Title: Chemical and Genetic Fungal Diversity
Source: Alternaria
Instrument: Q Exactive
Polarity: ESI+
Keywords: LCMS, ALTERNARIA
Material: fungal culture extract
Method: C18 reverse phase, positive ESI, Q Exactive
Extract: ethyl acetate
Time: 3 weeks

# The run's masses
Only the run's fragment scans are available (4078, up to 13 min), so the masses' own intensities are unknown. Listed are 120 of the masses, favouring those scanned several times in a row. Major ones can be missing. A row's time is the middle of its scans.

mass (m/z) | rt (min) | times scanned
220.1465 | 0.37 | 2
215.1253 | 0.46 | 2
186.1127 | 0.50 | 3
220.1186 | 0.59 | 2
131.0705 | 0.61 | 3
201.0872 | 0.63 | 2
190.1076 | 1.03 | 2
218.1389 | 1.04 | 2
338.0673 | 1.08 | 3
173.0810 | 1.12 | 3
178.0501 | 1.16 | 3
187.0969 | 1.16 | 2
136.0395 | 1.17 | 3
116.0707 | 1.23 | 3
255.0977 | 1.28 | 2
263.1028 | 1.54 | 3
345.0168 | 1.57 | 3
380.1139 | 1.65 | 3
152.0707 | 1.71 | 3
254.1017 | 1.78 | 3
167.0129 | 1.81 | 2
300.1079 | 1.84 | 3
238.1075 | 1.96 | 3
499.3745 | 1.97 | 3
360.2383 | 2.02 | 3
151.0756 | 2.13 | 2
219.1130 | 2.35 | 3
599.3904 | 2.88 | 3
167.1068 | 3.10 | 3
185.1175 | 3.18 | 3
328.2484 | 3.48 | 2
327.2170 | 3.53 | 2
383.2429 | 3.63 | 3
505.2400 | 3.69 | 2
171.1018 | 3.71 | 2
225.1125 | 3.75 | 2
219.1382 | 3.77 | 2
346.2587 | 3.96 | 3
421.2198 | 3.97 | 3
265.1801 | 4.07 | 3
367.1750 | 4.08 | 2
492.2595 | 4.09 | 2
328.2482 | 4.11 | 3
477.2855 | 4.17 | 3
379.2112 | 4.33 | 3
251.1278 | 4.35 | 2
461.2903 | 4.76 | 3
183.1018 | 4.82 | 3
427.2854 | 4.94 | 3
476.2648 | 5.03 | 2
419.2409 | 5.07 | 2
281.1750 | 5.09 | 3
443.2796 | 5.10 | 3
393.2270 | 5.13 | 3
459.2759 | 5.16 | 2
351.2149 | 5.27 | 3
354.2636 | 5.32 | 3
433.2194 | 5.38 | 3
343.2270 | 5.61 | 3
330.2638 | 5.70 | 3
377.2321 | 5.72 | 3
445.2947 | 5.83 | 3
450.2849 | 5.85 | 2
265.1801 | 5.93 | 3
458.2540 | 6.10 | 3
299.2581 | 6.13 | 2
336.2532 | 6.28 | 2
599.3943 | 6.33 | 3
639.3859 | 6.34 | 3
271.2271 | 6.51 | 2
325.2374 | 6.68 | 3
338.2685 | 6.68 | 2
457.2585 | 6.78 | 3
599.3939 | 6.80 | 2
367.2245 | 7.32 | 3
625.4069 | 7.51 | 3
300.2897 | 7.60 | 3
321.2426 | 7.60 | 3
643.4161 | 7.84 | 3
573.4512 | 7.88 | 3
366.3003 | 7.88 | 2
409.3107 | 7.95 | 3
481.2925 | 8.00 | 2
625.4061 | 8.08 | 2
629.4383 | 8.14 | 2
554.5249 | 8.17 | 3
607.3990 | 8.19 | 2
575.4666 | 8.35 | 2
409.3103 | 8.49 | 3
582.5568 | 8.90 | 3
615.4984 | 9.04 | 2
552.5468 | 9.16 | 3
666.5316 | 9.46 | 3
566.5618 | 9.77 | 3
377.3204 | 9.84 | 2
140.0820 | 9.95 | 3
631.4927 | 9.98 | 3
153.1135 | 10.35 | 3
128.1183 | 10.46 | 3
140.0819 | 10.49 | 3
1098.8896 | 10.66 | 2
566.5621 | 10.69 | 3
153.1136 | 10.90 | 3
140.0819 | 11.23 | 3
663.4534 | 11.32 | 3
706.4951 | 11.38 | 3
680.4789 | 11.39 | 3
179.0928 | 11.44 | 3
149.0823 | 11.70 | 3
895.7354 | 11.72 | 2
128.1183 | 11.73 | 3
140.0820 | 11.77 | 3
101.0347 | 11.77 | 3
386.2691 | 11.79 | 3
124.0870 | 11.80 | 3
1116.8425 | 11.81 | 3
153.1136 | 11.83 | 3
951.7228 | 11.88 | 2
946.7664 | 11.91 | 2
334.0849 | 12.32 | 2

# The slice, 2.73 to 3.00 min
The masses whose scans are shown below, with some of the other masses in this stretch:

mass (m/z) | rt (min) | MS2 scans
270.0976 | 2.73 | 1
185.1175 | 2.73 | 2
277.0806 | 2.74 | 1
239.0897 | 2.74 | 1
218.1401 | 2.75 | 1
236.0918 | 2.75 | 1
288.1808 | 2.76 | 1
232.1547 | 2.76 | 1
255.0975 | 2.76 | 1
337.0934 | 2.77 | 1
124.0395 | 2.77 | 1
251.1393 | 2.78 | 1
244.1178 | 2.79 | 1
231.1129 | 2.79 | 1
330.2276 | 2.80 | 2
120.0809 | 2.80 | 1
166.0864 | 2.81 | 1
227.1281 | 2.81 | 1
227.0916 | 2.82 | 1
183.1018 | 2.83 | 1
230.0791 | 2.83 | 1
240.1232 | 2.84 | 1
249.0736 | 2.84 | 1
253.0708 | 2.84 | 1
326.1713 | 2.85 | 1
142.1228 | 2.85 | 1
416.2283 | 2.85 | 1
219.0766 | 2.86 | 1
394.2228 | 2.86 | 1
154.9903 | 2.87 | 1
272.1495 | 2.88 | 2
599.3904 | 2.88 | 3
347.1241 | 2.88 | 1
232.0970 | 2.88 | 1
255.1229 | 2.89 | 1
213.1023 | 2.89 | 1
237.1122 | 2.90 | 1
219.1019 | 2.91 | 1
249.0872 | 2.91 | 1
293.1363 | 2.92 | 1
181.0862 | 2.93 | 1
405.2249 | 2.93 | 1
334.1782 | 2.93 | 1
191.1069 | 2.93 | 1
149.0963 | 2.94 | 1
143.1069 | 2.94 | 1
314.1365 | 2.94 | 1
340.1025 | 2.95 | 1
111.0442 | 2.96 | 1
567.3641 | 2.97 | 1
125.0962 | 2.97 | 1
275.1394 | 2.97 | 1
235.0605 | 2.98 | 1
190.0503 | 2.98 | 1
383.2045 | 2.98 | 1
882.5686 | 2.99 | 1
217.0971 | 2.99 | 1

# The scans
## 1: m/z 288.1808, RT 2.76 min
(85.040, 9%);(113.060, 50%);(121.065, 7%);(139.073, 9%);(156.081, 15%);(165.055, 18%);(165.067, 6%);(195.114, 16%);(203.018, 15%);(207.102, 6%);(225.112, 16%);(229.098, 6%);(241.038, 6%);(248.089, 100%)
Ion formula C14H26NO5+; adduct and structure open. A better scan would help confirm this. Much of the strong signal is not assigned to this ion.

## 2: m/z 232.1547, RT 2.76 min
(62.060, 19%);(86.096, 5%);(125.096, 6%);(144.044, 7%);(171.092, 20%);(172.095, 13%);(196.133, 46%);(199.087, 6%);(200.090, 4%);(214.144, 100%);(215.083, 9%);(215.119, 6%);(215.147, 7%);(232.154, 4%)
Ion formula C11H22NO4+; adduct and structure open. (p = 1.00).
Assigned peaks:
62.060 C2H8NO+
86.096 C5H12N+
125.096 C8H13O+
196.133 C11H18NO2+ (loss of 2 H2O)
214.144 C11H20NO3+ (loss of H2O)
232.154 C11H22NO4+ precursor

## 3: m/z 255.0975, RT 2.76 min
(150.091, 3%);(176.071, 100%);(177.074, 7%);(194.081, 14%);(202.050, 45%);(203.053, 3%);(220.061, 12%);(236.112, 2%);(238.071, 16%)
Ion formula C11H15N2O5+; adduct and structure open. (p = 1.00).
Assigned peaks:
176.071 C10H10NO2+ (loss of CH5NO3)
194.081 C10H12NO3+ (loss of CH3NO2)
202.050 C11H8NO3+ (loss of 2 H2O + NH3)
220.061 C11H10NO4+ (loss of H2O + NH3)
238.071 C11H12NO5+ (loss of NH3)

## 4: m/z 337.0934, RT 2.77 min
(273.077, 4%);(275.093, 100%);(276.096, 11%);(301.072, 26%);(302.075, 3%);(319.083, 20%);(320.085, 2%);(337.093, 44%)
Likely formula C17H12N4O4 ([M+H]+, ion C17H13N4O4+). (p = 0.84).
Assigned peaks:
273.077 C16H9N4O+ (loss of CH2O2 + H2O)
275.093 C16H11N4O+ (loss of CH2O3)
301.072 C17H9N4O2+ (loss of 2 H2O)
319.083 C17H11N4O3+ (loss of H2O)
337.093 C17H13N4O4+ precursor

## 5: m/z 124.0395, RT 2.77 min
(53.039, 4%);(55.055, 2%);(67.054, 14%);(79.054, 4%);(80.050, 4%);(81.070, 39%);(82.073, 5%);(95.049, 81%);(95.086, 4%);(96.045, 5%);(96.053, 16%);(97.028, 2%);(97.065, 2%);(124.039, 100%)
Ion formula C6H6NO2+; adduct and structure open. A better scan would help confirm this.

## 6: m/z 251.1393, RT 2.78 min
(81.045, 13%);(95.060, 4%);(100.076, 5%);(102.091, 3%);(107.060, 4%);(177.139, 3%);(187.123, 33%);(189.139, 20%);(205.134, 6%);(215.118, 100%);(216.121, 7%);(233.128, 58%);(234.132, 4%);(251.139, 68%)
Likely formula C13H18N2O3 ([M+H]+, ion C13H19N2O3+). (p = 0.82).
Assigned peaks:
81.045 C4H5N2+
95.060 C5H7N2+
100.076 C5H10NO+
187.123 C12H15N2+ (loss of CH2O2 + H2O)
189.139 C12H17N2+ (loss of CH2O3)
205.134 C12H17N2O+ (loss of CH2O2)
215.118 C13H15N2O+ (loss of 2 H2O)
233.128 C13H17N2O2+ (loss of H2O)
251.139 C13H19N2O3+ precursor

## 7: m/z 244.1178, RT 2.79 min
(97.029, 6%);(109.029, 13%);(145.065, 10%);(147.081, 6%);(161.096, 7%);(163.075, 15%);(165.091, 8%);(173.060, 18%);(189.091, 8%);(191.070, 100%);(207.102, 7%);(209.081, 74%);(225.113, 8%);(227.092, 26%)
Ion formula C11H18NO5+; adduct and structure open. (p = 1.00).
Assigned peaks:
97.029 C5H5O2+
109.029 C6H5O2+
145.065 C10H9O+
147.081 C10H11O+
163.075 C10H11O2+
165.091 C10H13O2+ (loss of CH5NO3)
173.060 C11H9O2+
191.070 C11H11O3+ (loss of 2 H2O + NH3)
209.081 C11H13O4+ (loss of H2O + NH3)
227.092 C11H15O5+ (loss of NH3)

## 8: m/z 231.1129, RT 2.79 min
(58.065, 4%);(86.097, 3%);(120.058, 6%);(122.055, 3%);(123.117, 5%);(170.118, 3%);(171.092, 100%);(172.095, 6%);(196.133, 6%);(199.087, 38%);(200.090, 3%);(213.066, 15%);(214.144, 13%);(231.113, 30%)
Likely formula C13H14N2O2 ([M+H]+, ion C13H15N2O2+). (p = 0.91).
Assigned peaks:
171.092 C11H11N2+ (loss of C2H4O2)
199.087 C12H11N2O+ (loss of CH4O)
231.113 C13H15N2O2+ precursor

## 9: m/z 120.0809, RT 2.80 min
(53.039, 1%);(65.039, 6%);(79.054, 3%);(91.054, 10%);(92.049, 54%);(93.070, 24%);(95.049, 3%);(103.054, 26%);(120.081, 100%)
Ion formula C8H10N+; adduct and structure open. (p = 1.00).
Assigned peaks:
65.039 C5H5+ (loss of C3H5N)
79.054 C6H7+ (loss of C2H3N)
91.054 C7H7+ (loss of CH3N)
92.049 C6H6N+ (loss of C2H4)
93.070 C7H9+ (loss of HCN)
103.054 C8H7+ (loss of NH3)
120.081 C8H10N+ precursor

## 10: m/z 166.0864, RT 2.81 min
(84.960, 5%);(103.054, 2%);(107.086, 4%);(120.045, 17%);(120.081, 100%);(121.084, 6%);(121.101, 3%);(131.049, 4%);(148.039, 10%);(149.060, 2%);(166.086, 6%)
Ion formula C9H12NO2+; adduct and structure open. May be an in-source fragment. (p = 1.00).
Assigned peaks:
120.045 C7H6NO+ (loss of C2H6O)
120.081 C8H10N+ (loss of CH2O2)
166.086 C9H12NO2+ precursor

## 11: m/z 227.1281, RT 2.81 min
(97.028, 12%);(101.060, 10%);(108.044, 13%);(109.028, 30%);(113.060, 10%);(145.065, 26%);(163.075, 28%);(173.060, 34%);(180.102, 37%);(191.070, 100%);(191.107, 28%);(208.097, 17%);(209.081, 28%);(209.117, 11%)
Ion formula probably C12H19O4+. Much of the strong signal is not assigned to this ion.

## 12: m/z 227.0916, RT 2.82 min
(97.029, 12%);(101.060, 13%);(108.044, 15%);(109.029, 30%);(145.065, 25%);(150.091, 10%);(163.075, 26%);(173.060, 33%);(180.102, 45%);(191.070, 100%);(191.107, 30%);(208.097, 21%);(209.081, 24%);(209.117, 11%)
Ion formula C11H15O5+; adduct and structure open. (p = 0.98).
Assigned peaks:
97.029 C5H5O2+
101.060 C5H9O2+
109.029 C6H5O2+
145.065 C10H9O+
163.075 C10H11O2+ (loss of CH2O2 + H2O)
173.060 C11H9O2+ (loss of 3 H2O)
191.070 C11H11O3+ (loss of 2 H2O)
209.081 C11H13O4+ (loss of H2O)

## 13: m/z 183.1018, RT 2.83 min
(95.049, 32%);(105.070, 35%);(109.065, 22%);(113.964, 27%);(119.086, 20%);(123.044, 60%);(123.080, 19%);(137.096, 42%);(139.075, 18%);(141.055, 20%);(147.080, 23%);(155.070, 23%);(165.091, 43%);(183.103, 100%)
Ion formula C10H15O3+; adduct and structure open. (p = 1.00).
Assigned peaks:
95.049 C6H7O+ (loss of C4H8O2)
105.070 C8H9+ (loss of C2H6O3)
109.065 C7H9O+ (loss of C3H6O2)
119.086 C9H11+ (loss of CH2O2 + H2O)
123.044 C7H7O2+ (loss of C3H8O)
123.080 C8H11O+ (loss of C2H4O2)
137.096 C9H13O+ (loss of CH2O2)
139.075 C8H11O2+ (loss of C2H4O)
141.055 C7H9O3+ (loss of C3H6)
147.080 C10H11O+ (loss of 2 H2O)
155.070 C8H11O3+ (loss of C2H4)
165.091 C10H13O2+ (loss of H2O)
183.103 C10H15O3+ precursor

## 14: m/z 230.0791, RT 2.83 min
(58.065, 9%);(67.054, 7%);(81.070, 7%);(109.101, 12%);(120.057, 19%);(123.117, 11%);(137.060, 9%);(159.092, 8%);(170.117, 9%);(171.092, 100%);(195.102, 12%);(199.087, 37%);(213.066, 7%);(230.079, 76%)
Ion formula C11H13NNaO3+; adduct and structure open. Another ion of the same compound would help confirm this. Much of the strong signal is not assigned to this ion.

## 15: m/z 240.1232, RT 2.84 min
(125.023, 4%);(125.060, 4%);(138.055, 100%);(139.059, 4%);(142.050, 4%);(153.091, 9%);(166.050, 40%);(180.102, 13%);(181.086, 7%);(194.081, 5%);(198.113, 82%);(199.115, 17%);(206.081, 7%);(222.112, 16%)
Likely formula C12H17NO4 ([M+H]+, ion C12H18NO4+). (p = 0.95).
Assigned peaks:
138.055 C7H8NO2+
153.091 C9H13O2+ (loss of C3H5NO2)
166.050 C8H8NO3+ (loss of C4H10O)
180.102 C10H14NO2+ (loss of C2H4O2)
181.086 C10H13O3+ (loss of C2H5NO)
194.081 C10H12NO3+ (loss of C2H6O)
198.113 C10H16NO3+ (loss of C2H2O)
206.081 C11H12NO3+
222.112 C12H16NO3+ (loss of H2O)

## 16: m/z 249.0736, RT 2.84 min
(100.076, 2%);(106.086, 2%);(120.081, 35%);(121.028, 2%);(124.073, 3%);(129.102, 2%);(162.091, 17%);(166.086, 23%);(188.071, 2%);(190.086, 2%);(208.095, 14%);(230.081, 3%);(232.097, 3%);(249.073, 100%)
Fragments with one fitting formula: 129.102 C6H13N2O+, 106.086 C4H12NO2+, 100.076 C5H10NO+.

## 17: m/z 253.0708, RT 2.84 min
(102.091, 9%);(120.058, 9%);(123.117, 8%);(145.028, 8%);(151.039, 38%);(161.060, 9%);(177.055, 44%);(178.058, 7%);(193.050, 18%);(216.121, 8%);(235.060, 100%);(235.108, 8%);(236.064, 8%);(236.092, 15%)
Likely formula C12H12O6 ([M+H]+, ion C12H13O6+). (p = 0.91).
Assigned peaks:
145.028 C9H5O2+
151.039 C8H7O3+
161.060 C10H9O2+ (loss of C2H4O4)
177.055 C10H9O3+ (loss of C2H4O3)
193.050 C10H9O4+ (loss of C2H4O2)
235.060 C12H11O5+ (loss of H2O)

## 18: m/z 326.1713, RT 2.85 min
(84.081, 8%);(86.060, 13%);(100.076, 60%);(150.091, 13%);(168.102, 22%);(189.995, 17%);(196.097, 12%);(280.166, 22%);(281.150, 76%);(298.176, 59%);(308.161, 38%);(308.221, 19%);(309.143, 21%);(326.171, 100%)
Ion formula C15H24N3O5+; adduct and structure open. (p = 0.97).
Assigned peaks:
84.081 C5H10N+
86.060 C4H8NO+
100.076 C5H10NO+
150.091 C9H12NO+
168.102 C9H14NO2+
196.097 C10H14NO3+
280.166 C14H22N3O3+ (loss of CH2O2)
281.150 C14H21N2O4+ (loss of CH3NO)
298.176 C14H24N3O4+ (loss of CO)
308.161 C15H22N3O4+ (loss of H2O)
326.171 C15H24N3O5+ precursor

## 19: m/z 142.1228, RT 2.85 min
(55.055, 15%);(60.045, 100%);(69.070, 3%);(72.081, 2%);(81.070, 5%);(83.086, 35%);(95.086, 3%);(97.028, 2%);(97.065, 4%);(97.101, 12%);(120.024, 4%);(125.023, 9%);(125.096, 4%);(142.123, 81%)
Likely formula C8H15NO ([M+H]+, ion C8H16NO+). (p = 0.93).
Candidates for C8H15NO [M+H]+, with the chance of each:
0.47 N-Cyclohexylacetamide, CC(=O)NC1CCCCC1
0.53 other
Assigned peaks:
55.055 C4H7+ (loss of C4H9NO)
60.045 C2H6NO+ (loss of C6H10)
81.070 C6H9+ (loss of C2H7NO)
83.086 C6H11+ (loss of C2H5NO)
97.101 C7H13+ (loss of CH3NO)
142.123 C8H16NO+ precursor

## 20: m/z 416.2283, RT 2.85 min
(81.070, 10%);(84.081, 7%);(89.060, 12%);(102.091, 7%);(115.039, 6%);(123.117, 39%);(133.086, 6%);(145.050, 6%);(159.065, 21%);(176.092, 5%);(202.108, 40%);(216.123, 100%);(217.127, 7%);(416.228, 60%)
Likely formula C20H33NO8 ([M+H]+, ion C20H34NO8+). (p = 0.96).
Assigned peaks:
81.070 C6H9+
84.081 C5H10N+
89.060 C4H9O2+
102.091 C5H12NO+
115.039 C5H7O3+
123.117 C9H15+
145.050 C6H9O4+
159.065 C7H11O4+
176.092 C7H14NO4+
202.108 C9H16NO4+
216.123 C10H18NO4+
416.228 C20H34NO8+ precursor

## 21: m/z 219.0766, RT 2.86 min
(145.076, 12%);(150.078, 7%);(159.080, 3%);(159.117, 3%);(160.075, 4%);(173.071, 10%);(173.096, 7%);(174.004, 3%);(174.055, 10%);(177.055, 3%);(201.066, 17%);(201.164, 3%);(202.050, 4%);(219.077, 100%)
Likely formula C11H10N2O3 ([M+H]+, ion C11H11N2O3+). (p = 0.79).
Assigned peaks:
145.076 C9H9N2+ (loss of C2H2O3)
160.075 C10H10NO+ (loss of CHNO2)
173.071 C10H9N2O+ (loss of CH2O2)
174.055 C10H8NO2+ (loss of CH3NO)
177.055 C10H9O3+ (loss of CH2N2)
201.066 C11H9N2O2+ (loss of H2O)
202.050 C11H8NO3+ (loss of NH3)
219.077 C11H11N2O3+ precursor

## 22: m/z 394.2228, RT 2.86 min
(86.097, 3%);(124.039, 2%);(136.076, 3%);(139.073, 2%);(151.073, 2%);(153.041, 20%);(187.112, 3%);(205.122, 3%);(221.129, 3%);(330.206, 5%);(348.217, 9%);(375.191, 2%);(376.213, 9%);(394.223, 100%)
Ion formula C21H32NO6+; adduct and structure open. A better scan would help confirm this. (p = 0.93).
Assigned peaks:
86.097 C5H12N+
124.039 C6H6NO2+
136.076 C8H10NO+
187.112 C13H15O+
205.122 C13H17O2+
330.206 C20H28NO3+ (loss of CH2O2 + H2O)
348.217 C20H30NO4+ (loss of CH2O2)
376.213 C21H30NO5+ (loss of H2O)
394.223 C21H32NO6+ precursor

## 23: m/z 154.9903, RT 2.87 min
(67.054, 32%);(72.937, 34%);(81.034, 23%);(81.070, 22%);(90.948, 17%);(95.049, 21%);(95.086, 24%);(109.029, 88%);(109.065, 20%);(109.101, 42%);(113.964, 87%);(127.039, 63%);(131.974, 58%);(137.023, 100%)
Likely iron adduct ion: FeC4H7N2O+. (p = 0.93)

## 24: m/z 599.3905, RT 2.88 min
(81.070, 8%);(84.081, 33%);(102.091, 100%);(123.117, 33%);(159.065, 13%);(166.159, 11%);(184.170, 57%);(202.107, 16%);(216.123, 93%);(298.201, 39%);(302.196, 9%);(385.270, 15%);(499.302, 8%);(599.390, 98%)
Candidate ion formulas, none certain: C31H55N2O9+ 0.66. Under C31H55N2O9+: peaks explained: 499.302 C25H43N2O8+, 385.270 C20H37N2O5+, 302.196 C15H28NO5+, 298.201 C16H28NO4+, 216.123 C10H18NO4+, 202.107 C9H16NO4+, 184.170 C11H22NO+, 166.159 C11H20N+, 159.065 C7H11O4+, 123.117 C9H15+, 102.091 C5H12NO+, 84.081 C5H10N+, 81.070 C6H9+.

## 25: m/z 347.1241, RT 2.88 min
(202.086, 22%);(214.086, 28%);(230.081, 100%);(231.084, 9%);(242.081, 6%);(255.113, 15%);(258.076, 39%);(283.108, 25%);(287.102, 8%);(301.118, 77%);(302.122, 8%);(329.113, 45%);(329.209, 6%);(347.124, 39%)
Likely formula C17H18N2O6 ([M+H]+, ion C17H19N2O6+). (p = 0.84).
Assigned peaks:
202.086 C12H12NO2+
214.086 C13H12NO2+
230.081 C13H12NO3+
242.081 C14H12NO3+
255.113 C15H15N2O2+ (loss of C2H4O4)
258.076 C14H12NO4+ (loss of C3H7NO2)
283.108 C16H15N2O3+ (loss of CH2O2 + H2O)
287.102 C15H15N2O4+ (loss of C2H4O2)
301.118 C16H17N2O4+ (loss of CH2O2)
329.113 C17H17N2O5+ (loss of H2O)
347.124 C17H19N2O6+ precursor

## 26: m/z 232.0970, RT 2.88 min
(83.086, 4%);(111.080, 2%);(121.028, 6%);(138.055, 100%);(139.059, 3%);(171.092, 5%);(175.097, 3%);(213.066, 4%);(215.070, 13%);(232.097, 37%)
Ion formula C13H14NO3+; adduct and structure open. (p = 0.99).
Candidates for C13H13NO3 [M+H]+, with the chance of each:
0.14 O=C1NCCC=C1CC(=O)c1ccc(O)cc1
0.86 other
Assigned peaks:
121.028 C7H5O2+
138.055 C7H8NO2+ (loss of C6H6O)
215.070 C13H11O3+ (loss of NH3)
232.097 C13H14NO3+ precursor

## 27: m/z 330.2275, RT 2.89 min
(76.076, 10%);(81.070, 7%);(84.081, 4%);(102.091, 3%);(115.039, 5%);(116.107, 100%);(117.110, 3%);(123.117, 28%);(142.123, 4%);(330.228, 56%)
Likely formula C17H31NO5 ([M+H]+, ion C17H32NO5+). (p = 0.97).
Candidates for C17H31NO5 [M+H]+, with the chance of each:
0.09 COCCN1C(C)(C)CC(OC(=O)CCCC(=O)O)CC1(C)C (in silico)
0.06 COCCN1C(C)(C)CC(OC(=O)CCC(=O)OC)CC1(C)C (in silico)
0.85 other
Assigned peaks:
76.076 C3H10NO+
81.070 C6H9+
115.039 C5H7O3+
116.107 C6H14NO+
123.117 C9H15+
330.228 C17H32NO5+ precursor

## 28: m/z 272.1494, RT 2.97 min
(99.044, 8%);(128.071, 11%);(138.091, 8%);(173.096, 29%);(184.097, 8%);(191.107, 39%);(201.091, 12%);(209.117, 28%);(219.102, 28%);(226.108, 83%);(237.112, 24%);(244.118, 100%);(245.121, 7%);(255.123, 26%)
Ion formula C13H22NO5+; adduct and structure open. (p = 1.00).
Assigned peaks:
99.044 C5H7O2+
173.096 C12H13O+
184.097 C9H14NO3+ (loss of C4H8O2)
191.107 C12H15O2+
201.091 C13H13O2+
209.117 C12H17O3+ (loss of CH5NO2)
219.102 C13H15O3+ (loss of 2 H2O + NH3)
226.108 C11H16NO4+ (loss of C2H6O)
237.112 C13H17O4+ (loss of H2O + NH3)
244.118 C11H18NO5+ (loss of C2H4)
255.123 C13H19O5+ (loss of NH3)

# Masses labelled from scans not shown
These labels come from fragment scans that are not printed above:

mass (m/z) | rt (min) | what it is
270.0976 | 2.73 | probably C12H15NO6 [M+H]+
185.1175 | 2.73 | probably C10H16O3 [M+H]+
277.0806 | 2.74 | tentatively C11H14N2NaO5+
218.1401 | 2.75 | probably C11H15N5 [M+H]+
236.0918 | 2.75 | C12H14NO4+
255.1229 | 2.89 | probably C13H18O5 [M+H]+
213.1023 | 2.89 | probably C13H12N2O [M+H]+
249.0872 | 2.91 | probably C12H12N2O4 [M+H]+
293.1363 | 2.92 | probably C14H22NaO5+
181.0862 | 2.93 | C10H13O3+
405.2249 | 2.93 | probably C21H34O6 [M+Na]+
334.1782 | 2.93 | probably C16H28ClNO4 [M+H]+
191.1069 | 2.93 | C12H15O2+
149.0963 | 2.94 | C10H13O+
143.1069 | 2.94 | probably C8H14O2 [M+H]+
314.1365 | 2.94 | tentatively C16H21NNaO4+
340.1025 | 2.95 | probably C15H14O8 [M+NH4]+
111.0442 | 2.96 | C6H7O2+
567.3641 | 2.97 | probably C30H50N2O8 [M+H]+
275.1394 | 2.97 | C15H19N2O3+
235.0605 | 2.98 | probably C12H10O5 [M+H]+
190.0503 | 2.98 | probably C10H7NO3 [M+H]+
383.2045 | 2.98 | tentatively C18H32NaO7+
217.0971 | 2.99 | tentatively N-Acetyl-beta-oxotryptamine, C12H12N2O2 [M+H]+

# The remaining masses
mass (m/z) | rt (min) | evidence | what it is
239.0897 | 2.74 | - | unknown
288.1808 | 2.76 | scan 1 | probably C14H26NO5+ (the spectrum may be mixed)
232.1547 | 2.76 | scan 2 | C11H22NO4+
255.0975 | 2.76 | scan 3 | C11H15N2O5+
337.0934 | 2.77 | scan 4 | probably C17H12N4O4 [M+H]+
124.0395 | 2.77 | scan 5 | probably C6H6NO2+
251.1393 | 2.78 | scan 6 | probably C13H18N2O3 [M+H]+
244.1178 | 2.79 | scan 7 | C11H18NO5+
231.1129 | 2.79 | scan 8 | probably C13H14N2O2 [M+H]+
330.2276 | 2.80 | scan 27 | probably C17H31NO5 [M+H]+
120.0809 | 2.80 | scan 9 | C8H10N+
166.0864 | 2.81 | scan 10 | C9H12NO2+
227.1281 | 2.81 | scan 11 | tentatively C12H19O4+ (the spectrum may be mixed)
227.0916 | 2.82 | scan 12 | C11H15O5+
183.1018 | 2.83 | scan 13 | C10H15O3+
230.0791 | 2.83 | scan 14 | probably C11H13NNaO3+ (the spectrum may be mixed)
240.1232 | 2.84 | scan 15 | probably C12H17NO4 [M+H]+
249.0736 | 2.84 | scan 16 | unknown
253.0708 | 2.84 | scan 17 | probably C12H12O6 [M+H]+
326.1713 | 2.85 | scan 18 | C15H24N3O5+
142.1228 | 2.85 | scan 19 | probably C8H15NO [M+H]+
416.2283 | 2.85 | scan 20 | probably C20H33NO8 [M+H]+
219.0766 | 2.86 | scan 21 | probably C11H10N2O3 [M+H]+
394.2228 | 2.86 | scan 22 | probably C21H32NO6+
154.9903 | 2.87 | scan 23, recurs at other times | probably an iron adduct ion (perhaps background, or a peak's tail)
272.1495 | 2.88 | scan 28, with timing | probably [M+NH4]+ of the molecule that gives 255.1229 (C13H18O5)
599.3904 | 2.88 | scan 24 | unknown
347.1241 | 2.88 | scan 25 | probably C17H18N2O6 [M+H]+
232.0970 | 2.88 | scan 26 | C13H14NO3+
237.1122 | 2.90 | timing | probably [M+H-H2O]+ of the molecule that gives 255.1229 (C13H18O5)
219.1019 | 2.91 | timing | probably [M+H-2H2O]+ of the molecule that gives 255.1229 (C13H18O5)
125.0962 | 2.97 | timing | probably [M+H-H2O]+ of the molecule that gives 143.1069 (C8H14O2)
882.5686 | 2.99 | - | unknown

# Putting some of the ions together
- At 2.89 min, 4 masses probably come from one molecule, C13H18O5: 255.1229 [M+H]+, 272.1495 [M+NH4]+, 237.1122 [M+H-H2O]+ and 219.1019 [M+H-2H2O]+.
- At 2.94 min, 2 masses probably come from one molecule, C8H14O2: 143.1069 [M+H]+ and 125.0962 [M+H-H2O]+.